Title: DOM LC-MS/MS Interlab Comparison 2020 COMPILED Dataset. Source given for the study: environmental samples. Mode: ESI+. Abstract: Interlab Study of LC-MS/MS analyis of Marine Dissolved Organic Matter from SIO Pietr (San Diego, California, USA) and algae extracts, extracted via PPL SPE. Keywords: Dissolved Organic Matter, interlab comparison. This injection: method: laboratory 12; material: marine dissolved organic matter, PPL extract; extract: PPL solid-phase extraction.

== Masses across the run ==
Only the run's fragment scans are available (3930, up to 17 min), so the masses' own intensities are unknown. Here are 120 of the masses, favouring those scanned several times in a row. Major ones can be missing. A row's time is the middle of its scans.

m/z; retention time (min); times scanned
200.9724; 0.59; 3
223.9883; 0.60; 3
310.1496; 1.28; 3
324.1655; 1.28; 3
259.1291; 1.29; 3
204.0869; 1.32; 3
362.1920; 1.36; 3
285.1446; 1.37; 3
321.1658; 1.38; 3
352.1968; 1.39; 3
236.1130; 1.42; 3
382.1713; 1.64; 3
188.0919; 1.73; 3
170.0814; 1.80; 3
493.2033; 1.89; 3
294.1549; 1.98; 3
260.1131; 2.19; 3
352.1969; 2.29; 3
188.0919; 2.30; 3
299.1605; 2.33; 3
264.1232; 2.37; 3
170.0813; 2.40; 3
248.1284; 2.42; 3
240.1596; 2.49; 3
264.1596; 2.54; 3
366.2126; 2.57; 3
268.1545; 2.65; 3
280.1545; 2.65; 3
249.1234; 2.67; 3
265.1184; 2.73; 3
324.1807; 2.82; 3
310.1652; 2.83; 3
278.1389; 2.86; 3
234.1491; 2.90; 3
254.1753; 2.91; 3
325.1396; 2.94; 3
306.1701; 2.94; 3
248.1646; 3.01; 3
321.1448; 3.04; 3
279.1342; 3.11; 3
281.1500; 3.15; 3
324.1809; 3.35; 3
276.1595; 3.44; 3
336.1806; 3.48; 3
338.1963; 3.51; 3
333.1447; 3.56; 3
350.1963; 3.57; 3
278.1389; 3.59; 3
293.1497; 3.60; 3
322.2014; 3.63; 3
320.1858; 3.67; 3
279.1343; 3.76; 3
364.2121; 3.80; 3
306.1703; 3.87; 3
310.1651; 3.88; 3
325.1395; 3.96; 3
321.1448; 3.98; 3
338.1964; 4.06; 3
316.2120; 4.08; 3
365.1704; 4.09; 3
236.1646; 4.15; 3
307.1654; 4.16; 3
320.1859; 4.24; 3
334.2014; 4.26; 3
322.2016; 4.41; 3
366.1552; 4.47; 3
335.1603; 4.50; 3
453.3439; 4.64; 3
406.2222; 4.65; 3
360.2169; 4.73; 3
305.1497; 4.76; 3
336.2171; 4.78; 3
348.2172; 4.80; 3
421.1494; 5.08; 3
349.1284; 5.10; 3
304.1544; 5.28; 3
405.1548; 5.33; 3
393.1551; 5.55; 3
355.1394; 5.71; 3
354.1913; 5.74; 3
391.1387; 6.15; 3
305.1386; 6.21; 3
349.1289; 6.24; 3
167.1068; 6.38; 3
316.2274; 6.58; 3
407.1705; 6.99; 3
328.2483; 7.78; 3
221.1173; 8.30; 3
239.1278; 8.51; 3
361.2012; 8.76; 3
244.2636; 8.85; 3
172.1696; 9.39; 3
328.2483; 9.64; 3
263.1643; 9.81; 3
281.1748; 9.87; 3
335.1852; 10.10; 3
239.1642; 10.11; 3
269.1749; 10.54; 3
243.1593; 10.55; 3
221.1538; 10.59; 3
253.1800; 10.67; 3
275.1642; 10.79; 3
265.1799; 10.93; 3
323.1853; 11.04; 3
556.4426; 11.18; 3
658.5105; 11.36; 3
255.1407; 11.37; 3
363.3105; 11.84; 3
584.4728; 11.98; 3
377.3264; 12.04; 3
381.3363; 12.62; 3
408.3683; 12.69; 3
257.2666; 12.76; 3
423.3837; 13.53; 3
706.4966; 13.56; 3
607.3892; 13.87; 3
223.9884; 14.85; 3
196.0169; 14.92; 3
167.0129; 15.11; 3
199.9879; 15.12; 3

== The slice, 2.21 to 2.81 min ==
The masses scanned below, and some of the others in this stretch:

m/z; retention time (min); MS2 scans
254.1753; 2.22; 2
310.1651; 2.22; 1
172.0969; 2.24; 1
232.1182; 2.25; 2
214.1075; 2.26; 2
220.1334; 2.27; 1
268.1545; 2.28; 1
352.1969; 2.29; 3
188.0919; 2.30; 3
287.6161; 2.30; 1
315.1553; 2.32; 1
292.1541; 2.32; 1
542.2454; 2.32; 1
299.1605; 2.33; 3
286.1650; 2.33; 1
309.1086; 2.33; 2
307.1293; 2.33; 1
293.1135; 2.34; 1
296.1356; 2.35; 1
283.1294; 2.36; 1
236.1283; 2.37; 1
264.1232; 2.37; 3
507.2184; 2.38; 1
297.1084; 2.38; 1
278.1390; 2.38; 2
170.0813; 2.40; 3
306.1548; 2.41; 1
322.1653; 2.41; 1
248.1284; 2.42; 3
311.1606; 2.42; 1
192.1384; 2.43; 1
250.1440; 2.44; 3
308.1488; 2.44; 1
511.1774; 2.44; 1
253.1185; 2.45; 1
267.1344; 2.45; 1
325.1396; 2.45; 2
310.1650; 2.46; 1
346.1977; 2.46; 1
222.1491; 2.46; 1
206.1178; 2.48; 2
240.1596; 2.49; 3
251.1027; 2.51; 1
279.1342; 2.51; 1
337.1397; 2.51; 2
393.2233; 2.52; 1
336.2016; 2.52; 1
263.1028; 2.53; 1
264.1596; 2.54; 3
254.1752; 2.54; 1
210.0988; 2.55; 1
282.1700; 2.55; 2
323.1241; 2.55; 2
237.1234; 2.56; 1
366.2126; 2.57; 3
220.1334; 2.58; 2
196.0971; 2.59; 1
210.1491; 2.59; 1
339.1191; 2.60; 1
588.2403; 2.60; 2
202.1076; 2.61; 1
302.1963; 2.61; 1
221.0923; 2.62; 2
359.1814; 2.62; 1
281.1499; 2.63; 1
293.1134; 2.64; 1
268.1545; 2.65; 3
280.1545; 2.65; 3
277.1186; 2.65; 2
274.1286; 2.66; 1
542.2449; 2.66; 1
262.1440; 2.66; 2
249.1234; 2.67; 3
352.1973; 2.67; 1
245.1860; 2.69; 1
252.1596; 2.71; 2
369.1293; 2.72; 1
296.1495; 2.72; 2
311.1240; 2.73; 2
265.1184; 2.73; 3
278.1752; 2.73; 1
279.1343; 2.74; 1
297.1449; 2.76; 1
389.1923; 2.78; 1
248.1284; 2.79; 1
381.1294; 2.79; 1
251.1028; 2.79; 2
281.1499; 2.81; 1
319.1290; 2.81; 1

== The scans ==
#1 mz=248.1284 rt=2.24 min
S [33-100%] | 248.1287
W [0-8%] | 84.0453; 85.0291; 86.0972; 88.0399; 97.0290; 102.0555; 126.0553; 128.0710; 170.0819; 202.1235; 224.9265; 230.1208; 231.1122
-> Likely formula C14H17NO3 ([M+H]+, ion C14H18NO3+). (p = 0.82).
Peak assignments:
m/z 84.0453 C4H6NO+
m/z 85.0291 C4H5O2+
m/z 86.0972 C5H12N+
m/z 88.0399 C3H6NO2+
m/z 97.0290 C5H5O2+
m/z 102.0555 C4H8NO2+
m/z 126.0553 C6H8NO2+
m/z 128.0710 C6H10NO2+
m/z 170.0819 C8H12NO3+ (C6H6 lost)
m/z 202.1235 C13H16NO+ (CH2O2 lost)
m/z 248.1287 precursor

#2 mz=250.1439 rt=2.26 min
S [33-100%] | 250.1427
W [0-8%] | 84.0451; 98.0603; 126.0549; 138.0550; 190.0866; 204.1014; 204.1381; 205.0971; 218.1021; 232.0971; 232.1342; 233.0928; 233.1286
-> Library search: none. Formula: undetermined. Losses from the precursor: H2O to 232.1342, CH2O2 to 204.1381, C2H6O to 204.1014. Fragments with one fitting formula: 138.0550 C7H8NO2+, 98.0603 C5H8NO+, 84.0451 C4H6NO+.

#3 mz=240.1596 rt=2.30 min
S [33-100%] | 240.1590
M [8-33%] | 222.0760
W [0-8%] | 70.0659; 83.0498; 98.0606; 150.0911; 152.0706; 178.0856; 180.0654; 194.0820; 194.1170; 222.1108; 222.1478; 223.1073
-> Ion formula probably C13H22NO3+. (p = 0.85).
Peak assignments:
m/z 70.0659 C4H8N+
m/z 83.0498 C5H7O+
m/z 98.0606 C5H8NO+
m/z 150.0911 C9H12NO+ (C4H10O2 lost)
m/z 152.0706 C8H10NO2+ (C5H12O lost)
m/z 240.1590 precursor

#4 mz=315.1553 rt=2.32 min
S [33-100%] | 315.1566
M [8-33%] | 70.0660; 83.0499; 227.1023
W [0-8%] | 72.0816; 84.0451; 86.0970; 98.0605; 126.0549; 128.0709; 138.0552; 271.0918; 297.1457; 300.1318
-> The ion is C14H23N2O6+. (p = 0.99).
Peak assignments:
m/z 70.0660 C4H8N+
m/z 72.0816 C4H10N+
m/z 83.0499 C5H7O+
m/z 84.0451 C4H6NO+
m/z 86.0970 C5H12N+
m/z 98.0605 C5H8NO+
m/z 126.0549 C6H8NO2+
m/z 128.0709 C6H10NO2+
m/z 138.0552 C7H8NO2+
m/z 297.1457 C14H21N2O5+ (H2O lost)
m/z 300.1318 C13H20N2O6+•
m/z 315.1566 precursor

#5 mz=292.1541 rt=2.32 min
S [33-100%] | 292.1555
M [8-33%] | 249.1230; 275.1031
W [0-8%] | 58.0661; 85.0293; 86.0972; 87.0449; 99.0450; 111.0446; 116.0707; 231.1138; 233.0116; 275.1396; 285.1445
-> Ion formula probably C16H22NO4+. This scan alone may not settle the call. (p = 0.82).
Peak assignments:
m/z 58.0661 C3H8N+
m/z 85.0293 C4H5O2+
m/z 86.0972 C5H12N+
m/z 87.0449 C4H7O2+
m/z 99.0450 C5H7O2+
m/z 111.0446 C6H7O2+
m/z 116.0707 C5H10NO2+
m/z 292.1555 precursor

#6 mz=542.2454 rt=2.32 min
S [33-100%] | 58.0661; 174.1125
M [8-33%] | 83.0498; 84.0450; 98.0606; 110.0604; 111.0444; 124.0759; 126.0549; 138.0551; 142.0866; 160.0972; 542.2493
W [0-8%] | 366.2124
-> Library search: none. Formula: undetermined. Fragments with one fitting formula: 160.0972 C7H14NO3+, 142.0866 C7H12NO2+, 138.0551 C7H8NO2+, 126.0549 C6H8NO2+, 124.0759 C7H10NO+, 111.0444 C6H7O2+, 110.0604 C6H8NO+, 98.0606 C5H8NO+, 84.0450 C4H6NO+, 83.0498 C5H7O+.

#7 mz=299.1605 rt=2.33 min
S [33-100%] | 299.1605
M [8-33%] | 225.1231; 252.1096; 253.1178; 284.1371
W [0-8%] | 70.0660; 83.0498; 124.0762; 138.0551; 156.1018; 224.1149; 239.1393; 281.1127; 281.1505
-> Ion formula probably C14H23N2O5+. (p = 0.80).
Peak assignments:
m/z 70.0660 C4H8N+
m/z 83.0498 C5H7O+
m/z 124.0762 C7H10NO+
m/z 138.0551 C7H8NO2+
m/z 156.1018 C8H14NO2+
m/z 239.1393 C12H19N2O3+ (C2H4O2 lost)
m/z 281.1505 C14H21N2O4+ (H2O lost)
m/z 284.1371 C13H20N2O5+•
m/z 299.1605 precursor

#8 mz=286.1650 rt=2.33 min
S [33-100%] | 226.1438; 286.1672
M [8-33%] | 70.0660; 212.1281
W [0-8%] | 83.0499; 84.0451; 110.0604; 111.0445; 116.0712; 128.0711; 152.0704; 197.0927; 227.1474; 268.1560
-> The ion is C14H24NO5+. (p = 0.99).
Peak assignments:
m/z 70.0660 C4H8N+
m/z 83.0499 C5H7O+
m/z 84.0451 C4H6NO+
m/z 110.0604 C6H8NO+
m/z 111.0445 C6H7O2+
m/z 116.0712 C5H10NO2+
m/z 128.0711 C6H10NO2+
m/z 152.0704 C8H10NO2+
m/z 212.1281 C11H18NO3+ (C3H6O2 lost)
m/z 226.1438 C12H20NO3+ (C2H4O2 lost)
m/z 268.1560 C14H22NO4+ (H2O lost)
m/z 286.1672 precursor

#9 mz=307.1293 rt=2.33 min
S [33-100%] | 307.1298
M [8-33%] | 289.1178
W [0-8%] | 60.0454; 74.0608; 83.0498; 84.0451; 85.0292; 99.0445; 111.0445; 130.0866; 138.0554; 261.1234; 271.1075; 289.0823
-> Ion formula probably C15H19N2O5+. (p = 0.82).
Peak assignments:
m/z 60.0454 C2H6NO+
m/z 74.0608 C3H8NO+
m/z 83.0498 C5H7O+
m/z 84.0451 C4H6NO+
m/z 85.0292 C4H5O2+
m/z 99.0445 C5H7O2+
m/z 111.0445 C6H7O2+
m/z 130.0866 C6H12NO2+
m/z 138.0554 C7H8NO2+
m/z 261.1234 C14H17N2O3+ (CH2O2 lost)
m/z 307.1298 precursor

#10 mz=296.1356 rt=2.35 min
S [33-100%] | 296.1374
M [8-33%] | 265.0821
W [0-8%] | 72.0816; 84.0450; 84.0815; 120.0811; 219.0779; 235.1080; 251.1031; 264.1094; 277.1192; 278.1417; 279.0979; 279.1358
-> Ion formula probably C12H18N5O4+. This spectrum alone may not be enough to confirm it. (p = 0.65).
Peak assignments:
m/z 72.0816 C4H10N+
m/z 84.0450 C4H6NO+
m/z 84.0815 C5H10N+
m/z 120.0811 C8H10N+
m/z 219.0779 C11H11N2O3+ (CH7N3O lost)
m/z 264.1094 C11H14N5O3+ (CH4O lost)
m/z 296.1374 precursor
Chance of each structure for C12H17N5O4 [M+H]+:
n6-ethyladenosine, CCNc1ncnc2c1ncn2C1OC(CO)C(O)C1O: 0.19
not listed: 0.81

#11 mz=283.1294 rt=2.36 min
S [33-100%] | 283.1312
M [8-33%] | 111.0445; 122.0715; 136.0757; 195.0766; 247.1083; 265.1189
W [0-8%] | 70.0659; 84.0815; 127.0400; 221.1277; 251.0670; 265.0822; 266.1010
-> Likely formula C13H18N2O5 ([M+H]+, ion C13H19N2O5+). (p = 0.79).
Peak assignments:
m/z 70.0659 C4H8N+
m/z 84.0815 C5H10N+
m/z 111.0445 C6H7O2+
m/z 127.0400 C6H7O3+
m/z 136.0757 C8H10NO+
m/z 195.0766 C9H11N2O3+ (C4H8O2 lost)
m/z 247.1083 C13H15N2O3+ (2 H2O lost)
m/z 265.1189 C13H17N2O4+ (H2O lost)
m/z 283.1312 precursor

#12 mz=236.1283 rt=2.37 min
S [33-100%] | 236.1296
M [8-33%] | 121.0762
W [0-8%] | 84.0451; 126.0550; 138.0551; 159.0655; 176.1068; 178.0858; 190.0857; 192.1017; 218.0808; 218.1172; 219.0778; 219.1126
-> The ion is C13H18NO3+.

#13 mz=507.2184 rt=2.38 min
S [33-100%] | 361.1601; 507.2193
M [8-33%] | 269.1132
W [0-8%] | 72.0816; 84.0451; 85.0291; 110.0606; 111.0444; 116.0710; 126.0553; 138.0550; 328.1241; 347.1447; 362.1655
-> Ion formula probably C21H35N2O12+. (p = 0.88).
Peak assignments:
m/z 72.0816 C4H10N+
m/z 84.0451 C4H6NO+
m/z 85.0291 C4H5O2+
m/z 110.0606 C6H8NO+
m/z 111.0444 C6H7O2+
m/z 116.0710 C5H10NO2+
m/z 126.0553 C6H8NO2+
m/z 138.0550 C7H8NO2+
m/z 269.1132 C12H17N2O5+
m/z 328.1241 C11H22NO10+
m/z 507.2193 precursor

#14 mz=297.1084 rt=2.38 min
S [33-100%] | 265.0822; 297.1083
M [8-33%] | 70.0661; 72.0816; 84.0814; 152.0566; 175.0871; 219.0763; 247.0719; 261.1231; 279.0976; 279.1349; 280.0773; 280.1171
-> Likely formula C13H16N2O6 ([M+H]+, ion C13H17N2O6+). (p = 0.83).
Peak assignments:
m/z 70.0661 C4H8N+
m/z 72.0816 C4H10N+
m/z 84.0814 C5H10N+
m/z 152.0566 C4H10NO5+
m/z 175.0871 C10H11N2O+
m/z 219.0763 C11H11N2O3+ (C2H6O3 lost)
m/z 247.0719 C12H11N2O4+
m/z 265.0822 C12H13N2O5+ (CH4O lost)
m/z 279.0976 C13H15N2O5+ (H2O lost)
m/z 297.1083 precursor

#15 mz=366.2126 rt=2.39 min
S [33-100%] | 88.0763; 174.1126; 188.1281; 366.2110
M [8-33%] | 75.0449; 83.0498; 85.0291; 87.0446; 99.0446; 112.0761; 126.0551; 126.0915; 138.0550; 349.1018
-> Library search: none. Formula candidates: C16H32NO8+, score 0.85. Under C16H32NO8+: assigned ions: 188.1281 C9H18NO3+, 174.1126 C8H16NO3+, 99.0446 C5H7O2+, 87.0446 C4H7O2+, 85.0291 C4H5O2+, 83.0498 C5H7O+, 75.0449 C3H7O2+.

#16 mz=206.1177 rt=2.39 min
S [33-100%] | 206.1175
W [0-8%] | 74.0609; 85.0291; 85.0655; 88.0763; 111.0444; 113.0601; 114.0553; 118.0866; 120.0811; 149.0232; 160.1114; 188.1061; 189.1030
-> The ion is C12H16NO2+. (p = 0.99).
Peak assignments:
m/z 74.0609 C3H8NO+
m/z 85.0291 C4H5O2+
m/z 85.0655 C5H9O+
m/z 88.0763 C4H10NO+
m/z 111.0444 C6H7O2+ (C6H9N lost)
m/z 113.0601 C6H9O2+ (C6H7N lost)
m/z 114.0553 C5H8NO2+ (C7H8 lost)
m/z 118.0866 C5H12NO2+ (C7H4 lost)
m/z 120.0811 C8H10N+ (C4H6O2 lost)
m/z 206.1175 precursor

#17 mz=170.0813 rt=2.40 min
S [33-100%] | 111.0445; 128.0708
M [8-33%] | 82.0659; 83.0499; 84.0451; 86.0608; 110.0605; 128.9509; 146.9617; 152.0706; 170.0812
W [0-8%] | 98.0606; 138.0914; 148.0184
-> The ion is C8H12NO3+. (p = 1.00).
Peak assignments:
m/z 82.0659 C5H8N+ (C3H4O3 lost)
m/z 83.0499 C5H7O+ (C3H5NO2 lost)
m/z 84.0451 C4H6NO+ (C4H6O2 lost)
m/z 86.0608 C4H8NO+ (C4H4O2 lost)
m/z 98.0606 C5H8NO+ (C3H4O2 lost)
m/z 110.0605 C6H8NO+ (C2H4O2 lost)
m/z 111.0445 C6H7O2+ (C2H5NO lost)
m/z 128.0708 C6H10NO2+ (C2H2O lost)
m/z 152.0706 C8H10NO2+ (H2O lost)
m/z 170.0812 precursor

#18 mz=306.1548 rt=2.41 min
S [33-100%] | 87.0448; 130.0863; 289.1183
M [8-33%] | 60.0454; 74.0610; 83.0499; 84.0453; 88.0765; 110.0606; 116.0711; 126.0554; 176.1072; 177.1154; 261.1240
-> The ion is C13H24NO7+. This scan alone may not settle the call. (p = 0.96).
Peak assignments:
m/z 60.0454 C2H6NO+
m/z 74.0610 C3H8NO+
m/z 83.0499 C5H7O+
m/z 84.0453 C4H6NO+
m/z 87.0448 C4H7O2+
m/z 88.0765 C4H10NO+
m/z 110.0606 C6H8NO+
m/z 116.0711 C5H10NO2+
m/z 126.0554 C6H8NO2+
m/z 130.0863 C6H12NO2+
m/z 176.1072 C11H14NO+
m/z 177.1154 C11H15NO+•

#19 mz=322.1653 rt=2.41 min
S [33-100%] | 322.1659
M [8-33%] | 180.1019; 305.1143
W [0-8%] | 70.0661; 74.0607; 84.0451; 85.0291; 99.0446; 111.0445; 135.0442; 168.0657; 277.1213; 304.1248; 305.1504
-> Ion formula probably C17H24NO5+. This spectrum alone may not be enough to confirm it. (p = 0.60).
Peak assignments:
m/z 70.0661 C4H8N+
m/z 74.0607 C3H8NO+
m/z 84.0451 C4H6NO+
m/z 85.0291 C4H5O2+
m/z 99.0446 C5H7O2+
m/z 111.0445 C6H7O2+
m/z 135.0442 C8H7O2+
m/z 168.0657 C8H10NO3+
m/z 180.1019 C10H14NO2+
m/z 322.1659 precursor

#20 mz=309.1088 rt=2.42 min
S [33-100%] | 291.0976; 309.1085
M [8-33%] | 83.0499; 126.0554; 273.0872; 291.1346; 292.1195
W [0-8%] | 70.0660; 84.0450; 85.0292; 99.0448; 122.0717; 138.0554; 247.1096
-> Ion formula probably C14H17N2O6+. (p = 0.81).
Peak assignments:
m/z 70.0660 C4H8N+
m/z 83.0499 C5H7O+
m/z 84.0450 C4H6NO+
m/z 85.0292 C4H5O2+
m/z 99.0448 C5H7O2+
m/z 126.0554 C6H8NO2+
m/z 138.0554 C7H8NO2+
m/z 273.0872 C14H13N2O4+ (2 H2O lost)
m/z 291.0976 C14H15N2O5+ (H2O lost)
m/z 309.1085 precursor
Chance of each structure for C14H16N2O6 [M+H]+:
COc1c2n(cc(C(=O)O)c1=O)CC1OCCC(C)N1C2=O: 0.15
not listed: 0.85

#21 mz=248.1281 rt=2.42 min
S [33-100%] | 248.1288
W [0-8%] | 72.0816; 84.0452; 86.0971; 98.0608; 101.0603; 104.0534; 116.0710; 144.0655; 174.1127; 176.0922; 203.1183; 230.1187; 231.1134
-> The ion is C14H18NO3+. (p = 0.99).
Peak assignments:
m/z 72.0816 C4H10N+
m/z 84.0452 C4H6NO+
m/z 86.0971 C5H12N+
m/z 98.0608 C5H8NO+
m/z 101.0603 C5H9O2+
m/z 116.0710 C5H10NO2+
m/z 144.0655 C6H10NO3+
m/z 230.1187 C14H16NO2+ (H2O lost)
m/z 248.1288 precursor

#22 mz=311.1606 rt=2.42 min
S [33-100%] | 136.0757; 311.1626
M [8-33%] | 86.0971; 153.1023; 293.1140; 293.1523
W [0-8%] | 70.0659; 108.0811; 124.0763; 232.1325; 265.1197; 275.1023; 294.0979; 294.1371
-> Likely formula C15H22N2O5 ([M+H]+, ion C15H23N2O5+). (p = 0.84).
Peak assignments:
m/z 70.0659 C4H8N+
m/z 86.0971 C5H12N+
m/z 108.0811 C7H10N+
m/z 124.0763 C7H10NO+
m/z 136.0757 C8H10NO+
m/z 153.1023 C8H13N2O+
m/z 265.1197 C13H17N2O4+ (C2H6O lost)
m/z 311.1626 precursor
Chance of each structure for C15H22N2O5 [M+H]+:
NCCCCC(NC(Cc1ccc(O)cc1)C(=O)O)C(=O)O: 0.10
NC(CCCCNC(Cc1ccc(O)cc1)C(=O)O)C(=O)O: 0.08
not listed: 0.82

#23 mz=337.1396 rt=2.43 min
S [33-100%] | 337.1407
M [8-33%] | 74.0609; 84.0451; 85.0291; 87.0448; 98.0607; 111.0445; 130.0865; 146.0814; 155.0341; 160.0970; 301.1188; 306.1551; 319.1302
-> The ion is C16H21N2O6+. (p = 0.99).
Peak assignments:
m/z 74.0609 C3H8NO+
m/z 84.0451 C4H6NO+
m/z 85.0291 C4H5O2+
m/z 87.0448 C4H7O2+
m/z 98.0607 C5H8NO+
m/z 111.0445 C6H7O2+
m/z 130.0865 C6H12NO2+
m/z 146.0814 C6H12NO3+
m/z 155.0341 C7H7O4+
m/z 160.0970 C7H14NO3+
m/z 301.1188 C16H17N2O4+ (2 H2O lost)
m/z 319.1302 C16H19N2O5+ (H2O lost)
m/z 337.1407 precursor

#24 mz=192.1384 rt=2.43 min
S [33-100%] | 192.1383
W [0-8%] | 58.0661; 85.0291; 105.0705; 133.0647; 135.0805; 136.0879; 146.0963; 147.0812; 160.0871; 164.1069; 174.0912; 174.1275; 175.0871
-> Likely formula C12H17NO ([M+H]+, ion C12H18NO+). (p = 0.78).
Peak assignments:
m/z 58.0661 C3H8N+
m/z 105.0705 C8H9+ (C4H9NO lost)
m/z 133.0647 C9H9O+ (C3H9N lost)
m/z 135.0805 C9H11O+ (C3H7N lost)
m/z 136.0879 C9H12O+•
m/z 146.0963 C10H12N+ (C2H6O lost)
m/z 147.0812 C10H11O+ (C2H7N lost)
m/z 164.1069 C10H14NO+ (C2H4 lost)
m/z 174.1275 C12H16N+ (H2O lost)
m/z 192.1383 precursor

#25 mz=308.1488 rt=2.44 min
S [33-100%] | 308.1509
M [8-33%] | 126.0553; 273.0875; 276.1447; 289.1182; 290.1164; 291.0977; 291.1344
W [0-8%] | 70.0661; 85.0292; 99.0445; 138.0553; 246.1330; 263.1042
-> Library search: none. Formula: undetermined. Fragments with one fitting formula: 138.0553 C7H8NO2+, 126.0553 C6H8NO2+, 99.0445 C5H7O2+, 85.0292 C4H5O2+.

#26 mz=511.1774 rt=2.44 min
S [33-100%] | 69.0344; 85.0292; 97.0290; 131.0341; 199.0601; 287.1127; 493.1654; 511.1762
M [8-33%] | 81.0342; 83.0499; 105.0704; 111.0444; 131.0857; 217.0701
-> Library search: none. Formula: undetermined. Fragments with one fitting formula: 131.0857 C10H11+, 111.0444 C6H7O2+, 105.0704 C8H9+, 97.0290 C5H5O2+, 85.0292 C4H5O2+, 83.0499 C5H7O+, 81.0342 C5H5O+.

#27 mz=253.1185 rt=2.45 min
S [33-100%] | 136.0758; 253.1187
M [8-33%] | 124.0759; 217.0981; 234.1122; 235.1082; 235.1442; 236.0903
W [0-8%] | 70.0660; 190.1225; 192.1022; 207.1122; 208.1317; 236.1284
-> The ion is C12H17N2O4+. (p = 0.97).
Peak assignments:
m/z 70.0660 C4H8N+
m/z 124.0759 C7H10NO+
m/z 136.0758 C8H10NO+
m/z 192.1022 C11H14NO2+ (CH3NO2 lost)
m/z 217.0981 C12H13N2O2+ (2 H2O lost)
m/z 235.1082 C12H15N2O3+ (H2O lost)
m/z 253.1187 precursor

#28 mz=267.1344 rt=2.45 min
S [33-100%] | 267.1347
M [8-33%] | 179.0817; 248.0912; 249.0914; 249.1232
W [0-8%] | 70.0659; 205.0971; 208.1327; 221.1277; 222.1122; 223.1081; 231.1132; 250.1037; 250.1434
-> Ion formula probably C13H19N2O4+. (p = 0.64).
Peak assignments:
m/z 70.0659 C4H8N+
m/z 179.0817 C9H11N2O2+ (C4H8O2 lost)
m/z 205.0971 C11H13N2O2+ (C2H6O2 lost)
m/z 223.1081 C11H15N2O3+ (C2H4O lost)
m/z 231.1132 C13H15N2O2+ (2 H2O lost)
m/z 249.1232 C13H17N2O3+ (H2O lost)
m/z 267.1347 precursor
Chance of each structure for C13H18N2O4 [M+H]+:
COc1cc(OC)nc(C2CCCCC2C(=O)O)n1: 0.19
CC(C)=C1NC(=O)C(=C(N)C2OC2CC(C)O)C1=O (in silico): 0.03
not listed: 0.78

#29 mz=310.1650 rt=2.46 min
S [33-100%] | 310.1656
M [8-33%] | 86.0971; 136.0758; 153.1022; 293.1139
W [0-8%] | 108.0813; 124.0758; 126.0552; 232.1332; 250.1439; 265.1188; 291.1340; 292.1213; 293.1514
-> Ion formula probably C16H24NO5+. This scan alone may not settle the call. (p = 0.90).
Peak assignments:
m/z 86.0971 C5H12N+
m/z 108.0813 C7H10N+
m/z 124.0758 C7H10NO+
m/z 126.0552 C6H8NO2+
m/z 136.0758 C8H10NO+
m/z 232.1332 C14H18NO2+ (C2H6O3 lost)
m/z 250.1439 C14H20NO3+ (C2H4O2 lost)
m/z 310.1656 precursor

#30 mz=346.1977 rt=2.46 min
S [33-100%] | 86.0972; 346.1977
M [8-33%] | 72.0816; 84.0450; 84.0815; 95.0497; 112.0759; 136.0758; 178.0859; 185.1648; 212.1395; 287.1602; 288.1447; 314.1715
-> Ion formula probably C15H28N3O6+. This scan alone may not settle the call. (p = 0.74).
Peak assignments:
m/z 72.0816 C4H10N+
m/z 84.0450 C4H6NO+
m/z 84.0815 C5H10N+
m/z 86.0972 C5H12N+
m/z 95.0497 C6H7O+
m/z 112.0759 C6H10NO+
m/z 136.0758 C8H10NO+
m/z 178.0859 C10H12NO2+
m/z 185.1648 C10H21N2O+
m/z 212.1395 C10H18N3O2+
m/z 287.1602 C13H23N2O5+ (C2H5NO lost)
m/z 288.1447 C13H22NO6+ (C2H6N2 lost)
m/z 314.1715 C14H24N3O5+ (CH4O lost)
m/z 346.1977 precursor
Chance of each structure for C15H27N3O6 [M+H]+:
O=C(O)CCN1CCN(CCC(=O)O)CCN(CCC(=O)O)CC1: 0.09
Ile-Val-Asp, CCC(C)C(N)C(=O)NC(C(=O)NC(CC(=O)O)C(=O)O)C(C)C: 0.05
not listed: 0.86

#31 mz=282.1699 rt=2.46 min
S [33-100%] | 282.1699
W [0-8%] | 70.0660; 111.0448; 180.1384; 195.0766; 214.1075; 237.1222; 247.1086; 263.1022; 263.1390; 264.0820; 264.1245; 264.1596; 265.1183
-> Ion formula probably C15H24NO4+. This scan alone may not settle the call.

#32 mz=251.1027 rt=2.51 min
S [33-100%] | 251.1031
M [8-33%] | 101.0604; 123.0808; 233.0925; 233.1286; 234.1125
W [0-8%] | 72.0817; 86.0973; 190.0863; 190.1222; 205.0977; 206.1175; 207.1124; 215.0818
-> The ion is C12H15N2O4+. (p = 1.00).
Peak assignments:
m/z 72.0817 C4H10N+
m/z 101.0604 C5H9O2+
m/z 190.0863 C11H12NO2+ (CH3NO2 lost)
m/z 205.0977 C11H13N2O2+ (CH2O2 lost)
m/z 215.0818 C12H11N2O2+ (2 H2O lost)
m/z 233.0925 C12H13N2O3+ (H2O lost)
m/z 251.1031 precursor

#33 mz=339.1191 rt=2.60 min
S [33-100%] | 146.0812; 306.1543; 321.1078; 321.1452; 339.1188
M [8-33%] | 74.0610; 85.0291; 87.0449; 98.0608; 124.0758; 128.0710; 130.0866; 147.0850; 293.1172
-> Ion formula probably C15H19N2O7+. This scan alone may not settle the call. (p = 0.77).
Peak assignments:
m/z 74.0610 C3H8NO+
m/z 85.0291 C4H5O2+
m/z 87.0449 C4H7O2+
m/z 98.0608 C5H8NO+
m/z 124.0758 C7H10NO+
m/z 128.0710 C6H10NO2+
m/z 130.0866 C6H12NO2+
m/z 146.0812 C6H12NO3+
m/z 339.1188 precursor

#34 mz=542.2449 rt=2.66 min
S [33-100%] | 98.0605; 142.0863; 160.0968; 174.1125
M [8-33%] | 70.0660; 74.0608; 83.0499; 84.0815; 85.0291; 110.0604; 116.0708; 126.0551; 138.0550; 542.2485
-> The ion is C22H40NO14+. (p = 0.97). Likely class: Organooxygen compounds.
Peak assignments:
m/z 70.0660 C4H8N+
m/z 74.0608 C3H8NO+
m/z 83.0499 C5H7O+
m/z 84.0815 C5H10N+
m/z 85.0291 C4H5O2+
m/z 98.0605 C5H8NO+
m/z 110.0604 C6H8NO+
m/z 116.0708 C5H10NO2+
m/z 126.0551 C6H8NO2+
m/z 138.0550 C7H8NO2+
m/z 142.0863 C7H12NO2+
m/z 160.0968 C7H14NO3+
m/z 174.1125 C8H16NO3+
m/z 542.2485 precursor

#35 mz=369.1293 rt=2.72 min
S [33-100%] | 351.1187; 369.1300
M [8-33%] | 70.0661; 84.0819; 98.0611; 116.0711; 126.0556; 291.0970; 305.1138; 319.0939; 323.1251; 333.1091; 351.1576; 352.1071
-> Ion formula probably C16H21N2O8+. (p = 0.72).
Peak assignments:
m/z 70.0661 C4H8N+
m/z 84.0819 C5H10N+
m/z 98.0611 C5H8NO+
m/z 116.0711 C5H10NO2+
m/z 126.0556 C6H8NO2+
m/z 305.1138 C15H17N2O5+ (CH2O2 + H2O lost)
m/z 319.0939 C15H15N2O6+
m/z 323.1251 C15H19N2O6+ (CH2O2 lost)
m/z 333.1091 C16H17N2O6+ (2 H2O lost)
m/z 351.1187 C16H19N2O7+ (H2O lost)
m/z 369.1300 precursor

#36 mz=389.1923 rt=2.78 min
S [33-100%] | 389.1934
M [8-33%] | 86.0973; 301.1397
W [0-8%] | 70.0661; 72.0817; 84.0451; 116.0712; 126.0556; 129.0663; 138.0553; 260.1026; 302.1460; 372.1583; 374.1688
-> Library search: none. Formula candidates: C17H29N2O8+, score 0.44. Fragments with one fitting formula: 138.0553 C7H8NO2+, 129.0663 C5H9N2O2+, 126.0556 C6H8NO2+, 116.0712 C5H10NO2+, 86.0973 C5H12N+, 84.0451 C4H6NO+.

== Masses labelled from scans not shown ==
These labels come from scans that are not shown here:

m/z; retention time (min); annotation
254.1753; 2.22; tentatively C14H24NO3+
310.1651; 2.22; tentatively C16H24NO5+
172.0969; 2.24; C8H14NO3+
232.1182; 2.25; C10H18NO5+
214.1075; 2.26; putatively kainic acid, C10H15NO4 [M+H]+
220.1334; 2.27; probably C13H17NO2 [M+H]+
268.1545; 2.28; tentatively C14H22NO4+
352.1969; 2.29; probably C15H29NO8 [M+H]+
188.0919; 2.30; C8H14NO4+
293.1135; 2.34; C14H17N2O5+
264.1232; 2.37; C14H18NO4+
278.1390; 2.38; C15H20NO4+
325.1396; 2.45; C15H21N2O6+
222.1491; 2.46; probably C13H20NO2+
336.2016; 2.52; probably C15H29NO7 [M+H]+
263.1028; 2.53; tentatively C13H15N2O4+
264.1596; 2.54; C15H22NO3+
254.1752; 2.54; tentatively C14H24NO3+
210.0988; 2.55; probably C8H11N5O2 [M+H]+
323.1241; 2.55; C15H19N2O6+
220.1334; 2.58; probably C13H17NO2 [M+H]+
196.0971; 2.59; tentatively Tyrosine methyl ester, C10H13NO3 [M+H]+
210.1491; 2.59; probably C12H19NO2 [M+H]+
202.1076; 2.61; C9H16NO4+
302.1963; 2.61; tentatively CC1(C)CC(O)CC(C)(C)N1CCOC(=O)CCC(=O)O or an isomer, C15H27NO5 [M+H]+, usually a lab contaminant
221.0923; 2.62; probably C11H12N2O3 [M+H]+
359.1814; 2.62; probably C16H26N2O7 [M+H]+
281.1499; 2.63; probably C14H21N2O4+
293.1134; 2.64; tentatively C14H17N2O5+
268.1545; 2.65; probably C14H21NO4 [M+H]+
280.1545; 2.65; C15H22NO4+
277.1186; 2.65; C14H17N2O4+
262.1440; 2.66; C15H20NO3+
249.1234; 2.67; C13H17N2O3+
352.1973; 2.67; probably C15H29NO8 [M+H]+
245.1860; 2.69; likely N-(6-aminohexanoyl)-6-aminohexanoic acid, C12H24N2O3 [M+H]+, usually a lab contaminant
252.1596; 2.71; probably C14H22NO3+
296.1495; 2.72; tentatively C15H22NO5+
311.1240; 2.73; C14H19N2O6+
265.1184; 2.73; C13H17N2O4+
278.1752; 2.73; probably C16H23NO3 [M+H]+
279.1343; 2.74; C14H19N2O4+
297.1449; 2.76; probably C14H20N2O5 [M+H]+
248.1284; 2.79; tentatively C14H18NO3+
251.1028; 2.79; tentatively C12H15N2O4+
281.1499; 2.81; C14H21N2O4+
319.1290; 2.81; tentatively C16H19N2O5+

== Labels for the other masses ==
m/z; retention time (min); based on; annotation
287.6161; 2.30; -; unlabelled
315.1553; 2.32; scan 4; C14H23N2O6+
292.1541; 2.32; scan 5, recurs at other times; tentatively C16H22NO4+ (perhaps background, or a peak's tail)
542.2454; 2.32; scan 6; unlabelled
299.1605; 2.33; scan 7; tentatively C14H23N2O5+
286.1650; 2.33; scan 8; C14H24NO5+
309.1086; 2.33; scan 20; tentatively C14H17N2O6+
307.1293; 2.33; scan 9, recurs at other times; tentatively C15H19N2O5+ (perhaps background, or a peak's tail)
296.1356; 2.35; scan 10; tentatively C12H18N5O4+
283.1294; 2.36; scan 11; probably C13H18N2O5 [M+H]+
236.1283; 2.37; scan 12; probably C13H18NO3+
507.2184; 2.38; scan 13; tentatively C21H35N2O12+
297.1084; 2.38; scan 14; probably C13H16N2O6 [M+H]+
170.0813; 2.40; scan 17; C8H12NO3+
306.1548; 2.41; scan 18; probably C13H24NO7+
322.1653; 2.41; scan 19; tentatively C17H24NO5+
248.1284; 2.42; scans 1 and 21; probably C14H17NO3 [M+H]+
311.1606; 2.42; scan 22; probably C15H22N2O5 [M+H]+
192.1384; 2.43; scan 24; probably C12H17NO [M+H]+
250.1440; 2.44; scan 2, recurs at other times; unlabelled (perhaps background, or a peak's tail)
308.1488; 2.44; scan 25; unlabelled
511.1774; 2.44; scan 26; unlabelled
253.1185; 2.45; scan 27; C12H17N2O4+
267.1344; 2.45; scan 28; tentatively C13H19N2O4+
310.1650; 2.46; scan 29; tentatively C16H24NO5+
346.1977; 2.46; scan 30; tentatively C15H28N3O6+
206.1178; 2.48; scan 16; C12H16NO2+
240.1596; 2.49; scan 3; tentatively C13H22NO3+
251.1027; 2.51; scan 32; C12H15N2O4+
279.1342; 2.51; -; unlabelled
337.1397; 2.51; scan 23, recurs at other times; C16H21N2O6+ (perhaps background, or a peak's tail)
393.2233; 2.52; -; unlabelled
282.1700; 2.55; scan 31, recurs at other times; tentatively C15H24NO4+ (perhaps background, or a peak's tail)
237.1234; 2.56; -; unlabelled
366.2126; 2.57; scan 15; unlabelled
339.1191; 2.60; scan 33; tentatively C15H19N2O7+
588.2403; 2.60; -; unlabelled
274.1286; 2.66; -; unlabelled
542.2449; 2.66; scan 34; C22H40NO14+
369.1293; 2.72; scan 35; tentatively C16H21N2O8+
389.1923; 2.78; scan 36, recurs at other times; unlabelled (perhaps background, or a peak's tail)
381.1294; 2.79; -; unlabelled